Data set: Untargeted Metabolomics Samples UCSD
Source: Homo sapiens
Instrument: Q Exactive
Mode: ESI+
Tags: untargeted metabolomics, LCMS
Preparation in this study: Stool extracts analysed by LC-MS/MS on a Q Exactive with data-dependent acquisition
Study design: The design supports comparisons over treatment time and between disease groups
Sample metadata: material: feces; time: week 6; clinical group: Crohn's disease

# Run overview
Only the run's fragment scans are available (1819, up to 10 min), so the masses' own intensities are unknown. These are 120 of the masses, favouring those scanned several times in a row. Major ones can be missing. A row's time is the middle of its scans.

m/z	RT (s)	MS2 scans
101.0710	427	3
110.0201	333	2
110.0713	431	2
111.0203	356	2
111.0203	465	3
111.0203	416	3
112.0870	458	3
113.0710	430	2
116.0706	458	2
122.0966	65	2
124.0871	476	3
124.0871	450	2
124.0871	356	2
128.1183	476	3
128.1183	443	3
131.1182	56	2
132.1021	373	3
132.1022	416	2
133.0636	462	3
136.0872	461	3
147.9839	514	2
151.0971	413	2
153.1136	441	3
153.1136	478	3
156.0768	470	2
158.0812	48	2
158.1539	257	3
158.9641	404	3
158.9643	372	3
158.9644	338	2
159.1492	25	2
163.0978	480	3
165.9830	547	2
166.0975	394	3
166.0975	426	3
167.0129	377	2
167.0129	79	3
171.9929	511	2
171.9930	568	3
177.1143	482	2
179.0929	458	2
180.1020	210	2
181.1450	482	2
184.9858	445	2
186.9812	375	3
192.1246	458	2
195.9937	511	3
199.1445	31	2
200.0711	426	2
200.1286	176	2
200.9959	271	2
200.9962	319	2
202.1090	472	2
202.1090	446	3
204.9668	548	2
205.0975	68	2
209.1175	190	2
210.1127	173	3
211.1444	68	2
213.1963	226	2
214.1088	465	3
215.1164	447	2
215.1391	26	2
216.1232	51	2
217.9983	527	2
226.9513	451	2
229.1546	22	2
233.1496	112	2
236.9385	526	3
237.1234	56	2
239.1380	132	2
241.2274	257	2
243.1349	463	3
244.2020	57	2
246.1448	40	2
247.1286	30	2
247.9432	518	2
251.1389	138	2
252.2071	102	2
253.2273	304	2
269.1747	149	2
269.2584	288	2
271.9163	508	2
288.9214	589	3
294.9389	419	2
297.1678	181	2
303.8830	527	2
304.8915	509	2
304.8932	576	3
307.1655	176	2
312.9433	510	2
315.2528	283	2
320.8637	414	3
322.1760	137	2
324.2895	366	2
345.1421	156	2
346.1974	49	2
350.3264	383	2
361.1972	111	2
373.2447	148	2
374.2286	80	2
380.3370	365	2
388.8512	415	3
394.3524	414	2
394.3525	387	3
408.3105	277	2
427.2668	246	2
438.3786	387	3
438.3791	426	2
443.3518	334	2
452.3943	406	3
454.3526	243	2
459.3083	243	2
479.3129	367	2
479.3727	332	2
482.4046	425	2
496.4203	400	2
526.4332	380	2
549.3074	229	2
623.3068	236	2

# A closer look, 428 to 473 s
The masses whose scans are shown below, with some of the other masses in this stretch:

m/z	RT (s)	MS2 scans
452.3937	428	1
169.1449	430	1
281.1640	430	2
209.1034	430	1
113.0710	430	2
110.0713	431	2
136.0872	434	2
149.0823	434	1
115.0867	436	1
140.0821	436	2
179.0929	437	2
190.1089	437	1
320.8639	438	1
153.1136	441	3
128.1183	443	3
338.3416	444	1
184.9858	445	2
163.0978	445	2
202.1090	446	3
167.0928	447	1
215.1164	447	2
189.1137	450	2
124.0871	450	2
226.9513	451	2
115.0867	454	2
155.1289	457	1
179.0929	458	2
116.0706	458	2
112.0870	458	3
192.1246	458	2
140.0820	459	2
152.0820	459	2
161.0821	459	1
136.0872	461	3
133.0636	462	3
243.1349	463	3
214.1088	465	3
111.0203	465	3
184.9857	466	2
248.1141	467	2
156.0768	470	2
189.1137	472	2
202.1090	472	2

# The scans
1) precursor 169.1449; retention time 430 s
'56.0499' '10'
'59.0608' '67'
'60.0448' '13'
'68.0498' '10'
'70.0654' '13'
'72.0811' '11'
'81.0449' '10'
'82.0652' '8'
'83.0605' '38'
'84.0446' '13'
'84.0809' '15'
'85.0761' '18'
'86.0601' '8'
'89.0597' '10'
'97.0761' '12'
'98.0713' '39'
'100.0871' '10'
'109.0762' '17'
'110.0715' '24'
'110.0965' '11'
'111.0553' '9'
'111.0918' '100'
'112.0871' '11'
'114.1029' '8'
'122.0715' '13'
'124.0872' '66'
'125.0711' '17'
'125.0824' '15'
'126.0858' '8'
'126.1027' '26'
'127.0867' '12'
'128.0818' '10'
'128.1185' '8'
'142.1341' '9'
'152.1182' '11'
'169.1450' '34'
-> Composition C8H17N4+; not identified further.
Peak formulas, by exact mass:
  169.1450 C8H17N4+ precursor
  152.1182 C8H14N3+ (loss of NH3)
  142.1341 C7H16N3+ (loss of HCN)
  128.1185 C6H14N3+ (loss of C2H3N)
  126.1027 C6H12N3+ (loss of C2H5N)
  125.0824 C5H9N4+ (loss of C3H8)
  124.0872 C6H10N3+ (loss of C2H7N)
  114.1029 C5H12N3+ (loss of C3H5N)
  112.0871 C5H10N3+ (loss of C3H7N)
  111.0918 C6H11N2+ (loss of C2H6N2)
  110.0965 C7H12N+ (loss of CH5N3)
  110.0715 C5H8N3+ (loss of C3H9N)
  109.0762 C6H9N2+ (loss of C2H8N2)
  100.0871 C4H10N3+ (loss of C4H7N)
  98.0713 C4H8N3+ (loss of C4H9N)
  97.0761 C5H9N2+ (loss of C3H8N2)
  85.0761 C4H9N2+ (loss of C4H8N2)
  84.0809 C5H10N+ (loss of C3H7N3)
  83.0605 C4H7N2+ (loss of C4H10N2)
  82.0652 C5H8N+ (loss of C3H9N3)
  81.0449 C4H5N2+ (loss of C4H12N2)
  72.0811 C4H10N+ (loss of C4H7N3)
  70.0654 C4H8N+ (loss of C4H9N3)
  68.0498 C4H6N+ (loss of C4H11N3)
  59.0608 C2H7N2+ (loss of C6H10N2)
  56.0499 C3H6N+ (loss of C5H11N3)

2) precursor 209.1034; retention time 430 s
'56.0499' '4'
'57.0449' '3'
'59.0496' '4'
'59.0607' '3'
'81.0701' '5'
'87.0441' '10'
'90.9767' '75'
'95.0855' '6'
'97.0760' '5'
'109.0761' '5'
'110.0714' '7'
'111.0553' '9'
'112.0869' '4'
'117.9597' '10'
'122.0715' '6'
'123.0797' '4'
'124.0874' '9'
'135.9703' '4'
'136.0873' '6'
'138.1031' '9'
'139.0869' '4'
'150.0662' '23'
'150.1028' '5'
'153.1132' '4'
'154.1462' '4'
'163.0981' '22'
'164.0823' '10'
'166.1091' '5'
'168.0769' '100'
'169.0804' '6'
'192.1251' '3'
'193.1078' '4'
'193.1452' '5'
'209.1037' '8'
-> Composition C9H13N4O2+; not identified further.
Peak formulas, by exact mass:
  209.1037 C9H13N4O2+ precursor
  168.0769 C7H10N3O2+ (loss of C2H3N)
  164.0823 C8H10N3O+ (loss of CH3NO)
  163.0981 C8H11N4+ (loss of CH2O2)
  153.1132 C7H13N4+ (loss of C2O2)
  150.1028 C8H12N3+ (loss of CHNO2)
  150.0662 C7H8N3O+ (loss of C2H5NO)
  138.1031 C7H12N3+ (loss of C2HNO2)
  136.0873 C7H10N3+ (loss of C2H3NO2)
  124.0874 C6H10N3+ (loss of C3H3NO2)
  122.0715 C6H8N3+ (loss of C3H5NO2)
  111.0553 C5H7N2O+ (loss of C4H6N2O)
  110.0714 C5H8N3+ (loss of C4H5NO2)
  109.0761 C6H9N2+ (loss of C3H4N2O2)
  97.0760 C5H9N2+ (loss of C4H4N2O2)
  95.0855 C7H11+ (loss of C2H2N4O2)
  87.0441 C4H7O2+ (loss of C5H6N4)
  81.0701 C6H9+ (loss of C3H4N4O2)
  56.0499 C3H6N+ (loss of C6H7N3O2)

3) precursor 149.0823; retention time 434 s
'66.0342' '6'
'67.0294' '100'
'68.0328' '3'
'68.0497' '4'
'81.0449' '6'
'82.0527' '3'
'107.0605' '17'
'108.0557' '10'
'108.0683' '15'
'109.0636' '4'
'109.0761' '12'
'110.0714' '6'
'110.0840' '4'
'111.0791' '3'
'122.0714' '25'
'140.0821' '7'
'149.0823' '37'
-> Composition C7H9N4+; not identified further.
Peak formulas, by exact mass:
  149.0823 C7H9N4+ precursor
  122.0714 C6H8N3+ (loss of HCN)
  110.0714 C5H8N3+ (loss of C2HN)
  109.0761 C6H9N2+ (loss of CN2)
  108.0683 C6H8N2+•
  108.0557 C5H6N3+ (loss of C2H3N)
  107.0605 C6H7N2+ (loss of CH2N2)
  81.0449 C4H5N2+ (loss of C3H4N2)
  67.0294 C3H3N2+ (loss of C4H6N2)
  66.0342 C4H4N+ (loss of C3H5N3)

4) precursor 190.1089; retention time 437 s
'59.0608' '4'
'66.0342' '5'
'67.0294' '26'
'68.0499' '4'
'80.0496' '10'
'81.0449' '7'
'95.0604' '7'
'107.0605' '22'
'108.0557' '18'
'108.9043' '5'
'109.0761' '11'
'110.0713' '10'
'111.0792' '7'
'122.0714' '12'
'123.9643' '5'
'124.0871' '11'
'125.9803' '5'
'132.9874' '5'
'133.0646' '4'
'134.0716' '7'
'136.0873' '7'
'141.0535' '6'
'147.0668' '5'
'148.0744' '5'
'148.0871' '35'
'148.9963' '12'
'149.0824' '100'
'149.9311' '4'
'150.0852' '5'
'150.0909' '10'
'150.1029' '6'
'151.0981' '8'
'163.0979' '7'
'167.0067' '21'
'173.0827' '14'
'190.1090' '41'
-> Composition C9H12N5+; not identified further.
Peak formulas, by exact mass:
  190.1090 C9H12N5+ precursor
  173.0827 C9H9N4+ (loss of NH3)
  163.0979 C8H11N4+ (loss of HCN)
  151.0981 C7H11N4+ (loss of C2HN)
  150.1029 C8H12N3+ (loss of CN2)
  149.0824 C7H9N4+ (loss of C2H3N)
  148.0871 C8H10N3+ (loss of CH2N2)
  147.0668 C7H7N4+ (loss of C2H5N)
  136.0873 C7H10N3+ (loss of C2H2N2)
  134.0716 C7H8N3+ (loss of C2H4N2)
  124.0871 C6H10N3+ (loss of C3H2N2)
  122.0714 C6H8N3+ (loss of C3H4N2)
  110.0713 C5H8N3+ (loss of C4H4N2)
  109.0761 C6H9N2+ (loss of C3H3N3)
  108.0557 C5H6N3+ (loss of C4H6N2)
  107.0605 C6H7N2+ (loss of C3H5N3)
  95.0604 C5H7N2+ (loss of C4H5N3)
  81.0449 C4H5N2+ (loss of C5H7N3)
  80.0496 C5H6N+ (loss of C4H6N4)
  68.0499 C4H6N+ (loss of C5H6N4)
  67.0294 C3H3N2+ (loss of C6H9N3)
  66.0342 C4H4N+ (loss of C5H8N4)
  59.0608 C2H7N2+ (loss of C7H5N3)

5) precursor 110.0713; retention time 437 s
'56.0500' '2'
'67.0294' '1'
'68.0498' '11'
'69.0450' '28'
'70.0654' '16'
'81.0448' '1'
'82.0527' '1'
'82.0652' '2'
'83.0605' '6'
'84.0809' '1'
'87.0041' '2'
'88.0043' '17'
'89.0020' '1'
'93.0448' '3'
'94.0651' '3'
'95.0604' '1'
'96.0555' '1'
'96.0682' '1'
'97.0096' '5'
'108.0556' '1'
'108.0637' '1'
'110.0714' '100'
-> Composition C5H8N3+; not identified further.
Peak formulas, by exact mass:
  110.0714 C5H8N3+ precursor
  96.0555 C4H6N3+ (loss of CH2)
  93.0448 C5H5N2+ (loss of NH3)
  83.0605 C4H7N2+ (loss of HCN)
  81.0448 C4H5N2+ (loss of CH3N)
  70.0654 C4H8N+ (loss of CN2)
  69.0450 C3H5N2+ (loss of C2H3N)
  68.0498 C4H6N+ (loss of CH2N2)
  56.0500 C3H6N+ (loss of C2H2N2)

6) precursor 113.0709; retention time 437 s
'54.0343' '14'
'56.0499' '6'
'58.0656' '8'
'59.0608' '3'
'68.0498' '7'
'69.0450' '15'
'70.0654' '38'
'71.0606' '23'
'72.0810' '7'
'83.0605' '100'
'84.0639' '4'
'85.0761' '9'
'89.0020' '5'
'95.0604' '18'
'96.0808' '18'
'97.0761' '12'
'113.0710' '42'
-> Likely formula C5H8N2O ([M+H]+, ion C5H9N2O+).
Peak formulas, by exact mass:
  113.0710 C5H9N2O+ precursor
  95.0604 C5H7N2+ (loss of H2O)
  85.0761 C4H9N2+ (loss of CO)
  83.0605 C4H7N2+ (loss of CH2O)
  71.0606 C3H7N2+ (loss of C2H2O)
  70.0654 C4H8N+ (loss of HNCO)
  69.0450 C3H5N2+ (loss of C2H4O)
  68.0498 C4H6N+ (loss of CH3NO)
  58.0656 C3H8N+ (loss of C2HNO)
  56.0499 C3H6N+ (loss of C2H3NO)
  54.0343 C3H4N+ (loss of C2H5NO)

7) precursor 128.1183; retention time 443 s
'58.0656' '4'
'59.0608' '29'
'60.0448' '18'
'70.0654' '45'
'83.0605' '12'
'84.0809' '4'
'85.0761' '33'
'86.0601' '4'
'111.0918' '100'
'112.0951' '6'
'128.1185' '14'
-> Composition C6H14N3+; not identified further.
Possible structures for C6H13N3 [M+H]+ (probability):
  2-(2-methyl-4,5-dihydroimidazol-1-yl)ethanamine, CC1=NCCN1CCN: 10%
  something else: 90%
Peak formulas, by exact mass:
  128.1185 C6H14N3+ precursor
  111.0918 C6H11N2+ (loss of NH3)
  85.0761 C4H9N2+ (loss of C2H5N)
  83.0605 C4H7N2+ (loss of C2H7N)
  70.0654 C4H8N+ (loss of C2H6N2)
  59.0608 C2H7N2+ (loss of C4H7N)

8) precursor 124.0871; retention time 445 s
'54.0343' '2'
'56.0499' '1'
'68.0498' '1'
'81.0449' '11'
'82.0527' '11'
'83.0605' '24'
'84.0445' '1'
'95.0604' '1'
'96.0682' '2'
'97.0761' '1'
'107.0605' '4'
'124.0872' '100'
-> Composition C6H10N3+; not identified further.
Peak formulas, by exact mass:
  124.0872 C6H10N3+ precursor
  107.0605 C6H7N2+ (loss of NH3)
  97.0761 C5H9N2+ (loss of HCN)
  95.0604 C5H7N2+ (loss of CH3N)
  83.0605 C4H7N2+ (loss of C2H3N)
  81.0449 C4H5N2+ (loss of C2H5N)
  68.0498 C4H6N+ (loss of C2H4N2)
  56.0499 C3H6N+ (loss of C3H4N2)
  54.0343 C3H4N+ (loss of C3H6N2)

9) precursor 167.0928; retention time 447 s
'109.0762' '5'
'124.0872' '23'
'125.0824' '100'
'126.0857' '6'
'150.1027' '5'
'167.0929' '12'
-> Likely formula C7H10N4O ([M+H]+, ion C7H11N4O+). Likely class: Organonitrogen compounds.
Possible structures for C7H10N4O [M+H]+ (probability):
  CC(=O)Nc1nc(C)nc(C)n1 (in silico): 6%
  CC(=O)Nc1nnc(C)c(C)n1 (in silico): 5%
  N-[6-(methylamino)pyrimidin-4-yl]acetamide, CNc1cc(NC(C)=O)ncn1: 4%
  something else: 85%
Peak formulas, by exact mass:
  167.0929 C7H11N4O+ precursor
  125.0824 C5H9N4+ (loss of C2H2O)
  124.0872 C6H10N3+ (loss of HNCO)
  109.0762 C6H9N2+ (loss of CH2N2O)

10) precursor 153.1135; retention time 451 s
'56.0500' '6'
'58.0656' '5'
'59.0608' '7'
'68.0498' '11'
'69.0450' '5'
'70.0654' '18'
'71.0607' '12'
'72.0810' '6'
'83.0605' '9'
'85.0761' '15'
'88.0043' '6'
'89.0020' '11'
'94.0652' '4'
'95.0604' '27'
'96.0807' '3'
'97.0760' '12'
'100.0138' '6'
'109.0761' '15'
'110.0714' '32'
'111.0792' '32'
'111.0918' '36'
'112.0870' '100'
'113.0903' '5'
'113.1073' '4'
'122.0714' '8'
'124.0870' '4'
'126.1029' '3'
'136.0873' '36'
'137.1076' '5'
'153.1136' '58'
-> Composition C7H13N4+; not identified further.
Peak formulas, by exact mass:
  153.1136 C7H13N4+ precursor
  136.0873 C7H10N3+ (loss of NH3)
  122.0714 C6H8N3+ (loss of CH5N)
  112.0870 C5H10N3+ (loss of C2H3N)
  111.0918 C6H11N2+ (loss of CH2N2)
  110.0714 C5H8N3+ (loss of C2H5N)
  109.0761 C6H9N2+ (loss of CH4N2)
  97.0760 C5H9N2+ (loss of C2H4N2)
  95.0604 C5H7N2+ (loss of C2H6N2)
  85.0761 C4H9N2+ (loss of C3H4N2)
  83.0605 C4H7N2+ (loss of C3H6N2)
  72.0810 C4H10N+ (loss of C3H3N3)
  71.0607 C3H7N2+ (loss of C4H6N2)
  70.0654 C4H8N+ (loss of C3H5N3)
  69.0450 C3H5N2+ (loss of C4H8N2)
  68.0498 C4H6N+ (loss of C3H7N3)
  59.0608 C2H7N2+ (loss of C5H6N2)
  58.0656 C3H8N+ (loss of C4H5N3)
  56.0500 C3H6N+ (loss of C4H7N3)

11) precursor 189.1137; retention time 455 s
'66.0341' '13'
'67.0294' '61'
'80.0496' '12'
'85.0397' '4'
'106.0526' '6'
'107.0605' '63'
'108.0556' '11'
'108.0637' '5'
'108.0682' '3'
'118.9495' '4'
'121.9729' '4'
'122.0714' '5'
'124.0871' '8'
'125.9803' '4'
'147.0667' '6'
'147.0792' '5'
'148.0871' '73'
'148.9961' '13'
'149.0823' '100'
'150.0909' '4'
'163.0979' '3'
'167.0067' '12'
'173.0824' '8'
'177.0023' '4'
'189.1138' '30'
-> Ion formula probably C10H13N4+.
Peak formulas, by exact mass:
  189.1138 C10H13N4+ precursor
  173.0824 C9H9N4+ (loss of CH4)
  149.0823 C7H9N4+ (loss of C3H4)
  148.0871 C8H10N3+ (loss of C2H3N)
  147.0667 C7H7N4+ (loss of C3H6)
  124.0871 C6H10N3+ (loss of C4H3N)
  122.0714 C6H8N3+ (loss of C4H5N)
  108.0556 C5H6N3+ (loss of C5H7N)
  107.0605 C6H7N2+ (loss of C4H6N2)
  80.0496 C5H6N+ (loss of C5H7N3)
  67.0294 C3H3N2+ (loss of C7H10N2)
  66.0341 C4H4N+ (loss of C6H9N3)

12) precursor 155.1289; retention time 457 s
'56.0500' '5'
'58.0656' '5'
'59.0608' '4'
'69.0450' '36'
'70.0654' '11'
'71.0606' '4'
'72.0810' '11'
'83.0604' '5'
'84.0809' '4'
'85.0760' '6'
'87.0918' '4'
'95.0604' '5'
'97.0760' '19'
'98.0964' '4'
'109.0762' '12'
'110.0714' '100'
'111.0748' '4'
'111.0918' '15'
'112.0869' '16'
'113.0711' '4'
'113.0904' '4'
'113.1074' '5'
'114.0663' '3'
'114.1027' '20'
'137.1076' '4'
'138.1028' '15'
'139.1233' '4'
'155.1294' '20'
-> Composition C7H15N4+; not identified further.
Peak formulas, by exact mass:
  155.1294 C7H15N4+ precursor
  138.1028 C7H12N3+ (loss of NH3)
  114.1027 C5H12N3+ (loss of C2H3N)
  113.1074 C6H13N2+ (loss of CH2N2)
  112.0869 C5H10N3+ (loss of C2H5N)
  111.0918 C6H11N2+ (loss of CH4N2)
  110.0714 C5H8N3+ (loss of C2H7N)
  109.0762 C6H9N2+ (loss of CH6N2)
  98.0964 C6H12N+ (loss of CH3N3)
  97.0760 C5H9N2+ (loss of C2H6N2)
  95.0604 C5H7N2+ (loss of C2H8N2)
  87.0918 C4H11N2+ (loss of C3H4N2)
  85.0760 C4H9N2+ (loss of C3H6N2)
  83.0604 C4H7N2+ (loss of C3H8N2)
  72.0810 C4H10N+ (loss of C3H5N3)
  71.0606 C3H7N2+ (loss of C4H8N2)
  70.0654 C4H8N+ (loss of C3H7N3)
  69.0450 C3H5N2+ (loss of C4H10N2)
  59.0608 C2H7N2+ (loss of C5H8N2)
  58.0656 C3H8N+ (loss of C4H7N3)
  56.0500 C3H6N+ (loss of C4H9N3)

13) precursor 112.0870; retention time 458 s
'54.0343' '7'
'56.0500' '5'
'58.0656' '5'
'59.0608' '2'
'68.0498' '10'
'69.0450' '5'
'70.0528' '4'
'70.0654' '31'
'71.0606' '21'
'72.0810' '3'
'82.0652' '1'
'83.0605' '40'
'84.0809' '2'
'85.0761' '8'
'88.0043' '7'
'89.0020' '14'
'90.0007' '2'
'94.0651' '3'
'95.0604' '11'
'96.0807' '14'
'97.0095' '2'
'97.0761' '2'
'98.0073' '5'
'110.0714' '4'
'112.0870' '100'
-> Composition C5H10N3+; not identified further.
Peak formulas, by exact mass:
  112.0870 C5H10N3+ precursor
  95.0604 C5H7N2+ (loss of NH3)
  85.0761 C4H9N2+ (loss of HCN)
  83.0605 C4H7N2+ (loss of CH3N)
  72.0810 C4H10N+ (loss of CN2)
  71.0606 C3H7N2+ (loss of C2H3N)
  70.0654 C4H8N+ (loss of CH2N2)
  69.0450 C3H5N2+ (loss of C2H5N)
  68.0498 C4H6N+ (loss of CH4N2)
  59.0608 C2H7N2+ (loss of C3H3N)
  58.0656 C3H8N+ (loss of C2H2N2)
  56.0500 C3H6N+ (loss of C2H4N2)
  54.0343 C3H4N+ (loss of C2H6N2)

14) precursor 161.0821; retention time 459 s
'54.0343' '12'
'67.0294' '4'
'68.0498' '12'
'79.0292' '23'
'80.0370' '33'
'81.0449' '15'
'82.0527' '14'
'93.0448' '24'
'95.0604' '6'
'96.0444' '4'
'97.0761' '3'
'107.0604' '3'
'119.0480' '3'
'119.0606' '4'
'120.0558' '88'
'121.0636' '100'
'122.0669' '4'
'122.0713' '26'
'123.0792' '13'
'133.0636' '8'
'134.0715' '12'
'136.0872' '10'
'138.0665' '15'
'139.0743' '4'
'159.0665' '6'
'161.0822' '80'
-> Composition C8H9N4+; not identified further.
Peak formulas, by exact mass:
  161.0822 C8H9N4+ precursor
  134.0715 C7H8N3+ (loss of HCN)
  122.0713 C6H8N3+ (loss of C2HN)
  121.0636 C6H7N3+•
  120.0558 C6H6N3+ (loss of C2H3N)
  119.0606 C7H7N2+ (loss of CH2N2)
  95.0604 C5H7N2+ (loss of C3H2N2)
  93.0448 C5H5N2+ (loss of C3H4N2)
  81.0449 C4H5N2+ (loss of C4H4N2)
  80.0370 C4H4N2+•
  79.0292 C4H3N2+ (loss of C4H6N2)
  68.0498 C4H6N+ (loss of C4H3N3)
  67.0294 C3H3N2+ (loss of C5H6N2)
  54.0343 C3H4N+ (loss of C5H5N3)

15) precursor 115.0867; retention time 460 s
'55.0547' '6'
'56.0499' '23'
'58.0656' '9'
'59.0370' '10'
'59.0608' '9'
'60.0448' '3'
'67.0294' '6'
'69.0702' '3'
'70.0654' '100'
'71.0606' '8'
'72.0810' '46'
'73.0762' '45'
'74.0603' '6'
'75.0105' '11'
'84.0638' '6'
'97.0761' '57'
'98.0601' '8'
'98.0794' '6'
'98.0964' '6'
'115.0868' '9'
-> Likely formula C5H10N2O ([M+H]+, ion C5H11N2O+).
Peak formulas, by exact mass:
  115.0868 C5H11N2O+ precursor
  98.0601 C5H8NO+ (loss of NH3)
  97.0761 C5H9N2+ (loss of H2O)
  74.0603 C3H8NO+ (loss of C2H3N)
  73.0762 C3H9N2+ (loss of C2H2O)
  72.0810 C4H10N+ (loss of HNCO)
  71.0606 C3H7N2+ (loss of C2H4O)
  70.0654 C4H8N+ (loss of CH3NO)
  67.0294 C3H3N2+
  59.0608 C2H7N2+ (loss of C3H4O)
  58.0656 C3H8N+ (loss of C2H3NO)
  56.0499 C3H6N+ (loss of C2H5NO)
  55.0547 C4H7+ (loss of CH4N2O)

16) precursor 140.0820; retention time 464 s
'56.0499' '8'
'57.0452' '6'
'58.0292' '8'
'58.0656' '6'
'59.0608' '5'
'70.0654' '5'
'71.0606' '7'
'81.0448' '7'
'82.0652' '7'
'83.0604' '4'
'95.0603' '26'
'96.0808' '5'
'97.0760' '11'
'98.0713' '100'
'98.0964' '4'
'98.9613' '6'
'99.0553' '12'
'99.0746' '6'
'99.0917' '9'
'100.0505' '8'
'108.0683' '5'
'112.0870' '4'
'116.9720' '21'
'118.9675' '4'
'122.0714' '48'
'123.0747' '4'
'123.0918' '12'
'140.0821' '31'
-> Composition C6H10N3O+; not identified further.
Peak formulas, by exact mass:
  140.0821 C6H10N3O+ precursor
  122.0714 C6H8N3+ (loss of H2O)
  100.0505 C3H6N3O+ (loss of C3H4)
  99.0553 C4H7N2O+ (loss of C2H3N)
  98.0713 C4H8N3+ (loss of C2H2O)
  97.0760 C5H9N2+ (loss of HNCO)
  95.0603 C5H7N2+ (loss of CH3NO)
  82.0652 C5H8N+ (loss of CH2N2O)
  81.0448 C4H5N2+ (loss of C2H5NO)
  71.0606 C3H7N2+ (loss of C3H3NO)
  70.0654 C4H8N+ (loss of C2H2N2O)
  59.0608 C2H7N2+ (loss of C4H3NO)
  58.0656 C3H8N+ (loss of C3H2N2O)
  58.0292 C2H4NO+ (loss of C4H6N2)
  57.0452 C2H5N2+ (loss of C4H5NO)
  56.0499 C3H6N+ (loss of C3H4N2O)

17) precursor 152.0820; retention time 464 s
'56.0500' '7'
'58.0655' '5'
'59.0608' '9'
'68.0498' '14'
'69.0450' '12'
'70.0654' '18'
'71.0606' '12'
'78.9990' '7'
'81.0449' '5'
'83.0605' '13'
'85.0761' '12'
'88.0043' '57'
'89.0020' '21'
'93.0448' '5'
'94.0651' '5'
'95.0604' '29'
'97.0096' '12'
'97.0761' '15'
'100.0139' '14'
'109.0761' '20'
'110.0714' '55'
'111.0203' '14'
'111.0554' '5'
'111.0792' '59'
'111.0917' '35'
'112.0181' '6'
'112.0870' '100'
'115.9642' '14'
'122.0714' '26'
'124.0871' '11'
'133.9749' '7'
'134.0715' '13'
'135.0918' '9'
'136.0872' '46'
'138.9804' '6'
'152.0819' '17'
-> Composition C7H10N3O+; not identified further.
Peak formulas, by exact mass:
  152.0819 C7H10N3O+ precursor
  134.0715 C7H8N3+ (loss of H2O)
  124.0871 C6H10N3+ (loss of CO)
  122.0714 C6H8N3+ (loss of CH2O)
  111.0554 C5H7N2O+ (loss of C2H3N)
  110.0714 C5H8N3+ (loss of C2H2O)
  109.0761 C6H9N2+ (loss of HNCO)
  97.0761 C5H9N2+ (loss of C2HNO)
  95.0604 C5H7N2+ (loss of C2H3NO)
  94.0651 C6H8N+ (loss of CH2N2O)
  93.0448 C5H5N2+ (loss of C2H5NO)
  85.0761 C4H9N2+ (loss of C3HNO)
  83.0605 C4H7N2+ (loss of C3H3NO)
  81.0449 C4H5N2+ (loss of C3H5NO)
  71.0606 C3H7N2+ (loss of C4H3NO)
  70.0654 C4H8N+ (loss of C3H2N2O)
  69.0450 C3H5N2+ (loss of C4H5NO)
  68.0498 C4H6N+ (loss of C3H4N2O)
  59.0608 C2H7N2+ (loss of C5H3NO)
  58.0655 C3H8N+ (loss of C4H2N2O)
  56.0500 C3H6N+ (loss of C4H4N2O)

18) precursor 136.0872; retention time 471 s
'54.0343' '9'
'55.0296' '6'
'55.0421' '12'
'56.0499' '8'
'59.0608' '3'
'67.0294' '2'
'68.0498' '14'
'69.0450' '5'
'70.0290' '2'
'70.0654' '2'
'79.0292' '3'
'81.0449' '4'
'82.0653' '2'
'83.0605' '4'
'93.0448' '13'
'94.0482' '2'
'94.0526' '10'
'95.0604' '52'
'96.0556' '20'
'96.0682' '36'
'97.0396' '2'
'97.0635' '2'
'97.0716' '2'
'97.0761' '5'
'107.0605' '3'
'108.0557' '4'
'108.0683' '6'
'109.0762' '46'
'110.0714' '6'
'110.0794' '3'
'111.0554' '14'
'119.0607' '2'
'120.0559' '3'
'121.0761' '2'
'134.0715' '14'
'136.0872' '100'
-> Composition C7H10N3+; not identified further.
Peak formulas, by exact mass:
  136.0872 C7H10N3+ precursor
  120.0559 C6H6N3+ (loss of CH4)
  119.0607 C7H7N2+ (loss of NH3)
  110.0714 C5H8N3+ (loss of C2H2)
  109.0762 C6H9N2+ (loss of HCN)
  108.0683 C6H8N2+•
  108.0557 C5H6N3+ (loss of C2H4)
  107.0605 C6H7N2+ (loss of CH3N)
  97.0761 C5H9N2+ (loss of C2HN)
  96.0556 C4H6N3+ (loss of C3H4)
  95.0604 C5H7N2+ (loss of C2H3N)
  94.0526 C5H6N2+•
  93.0448 C5H5N2+ (loss of C2H5N)
  83.0605 C4H7N2+ (loss of C3H3N)
  81.0449 C4H5N2+ (loss of C3H5N)
  79.0292 C4H3N2+ (loss of C3H7N)
  69.0450 C3H5N2+ (loss of C4H5N)
  68.0498 C4H6N+ (loss of C3H4N2)
  67.0294 C3H3N2+ (loss of C4H7N)
  59.0608 C2H7N2+ (loss of C5H3N)
  56.0499 C3H6N+ (loss of C4H4N2)
  55.0296 C2H3N2+ (loss of C5H7N)
  54.0343 C3H4N+ (loss of C4H6N2)

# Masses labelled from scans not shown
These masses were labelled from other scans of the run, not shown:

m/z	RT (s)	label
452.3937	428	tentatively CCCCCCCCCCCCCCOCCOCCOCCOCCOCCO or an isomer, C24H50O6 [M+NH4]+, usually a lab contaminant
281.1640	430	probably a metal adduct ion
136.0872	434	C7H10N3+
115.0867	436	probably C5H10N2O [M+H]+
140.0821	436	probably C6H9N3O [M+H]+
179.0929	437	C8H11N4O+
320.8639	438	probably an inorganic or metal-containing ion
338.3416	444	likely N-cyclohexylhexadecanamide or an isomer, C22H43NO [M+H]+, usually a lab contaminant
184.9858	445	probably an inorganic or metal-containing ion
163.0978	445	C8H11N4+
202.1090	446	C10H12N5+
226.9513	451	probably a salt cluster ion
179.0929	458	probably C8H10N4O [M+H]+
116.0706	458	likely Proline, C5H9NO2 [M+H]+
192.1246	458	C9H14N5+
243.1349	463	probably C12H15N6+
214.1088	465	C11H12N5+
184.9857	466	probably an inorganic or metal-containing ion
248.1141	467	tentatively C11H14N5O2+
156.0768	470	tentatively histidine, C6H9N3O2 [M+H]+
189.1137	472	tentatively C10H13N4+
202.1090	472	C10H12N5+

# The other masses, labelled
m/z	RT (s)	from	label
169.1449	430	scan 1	C8H17N4+
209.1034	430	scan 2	C9H13N4O2+
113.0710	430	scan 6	probably C5H8N2O [M+H]+
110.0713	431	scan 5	C5H8N3+
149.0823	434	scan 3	C7H9N4+
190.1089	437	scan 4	C9H12N5+
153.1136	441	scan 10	C7H13N4+
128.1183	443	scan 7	C6H14N3+
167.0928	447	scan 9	probably C7H10N4O [M+H]+
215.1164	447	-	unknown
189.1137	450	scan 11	tentatively C10H13N4+
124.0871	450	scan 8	C6H10N3+
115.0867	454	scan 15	probably C5H10N2O [M+H]+
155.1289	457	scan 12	C7H15N4+
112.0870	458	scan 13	C5H10N3+
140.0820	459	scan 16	C6H10N3O+
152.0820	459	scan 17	C7H10N3O+
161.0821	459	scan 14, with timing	probably [M+H-H2O]+ of the molecule that gives 179.0929 (C8H10N4O)
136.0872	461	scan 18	C7H10N3+
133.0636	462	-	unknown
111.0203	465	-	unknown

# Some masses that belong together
- At 458 s, 2 masses probably come from one molecule, C8H10N4O: 179.0929 [M+H]+ and 161.0821 [M+H-H2O]+.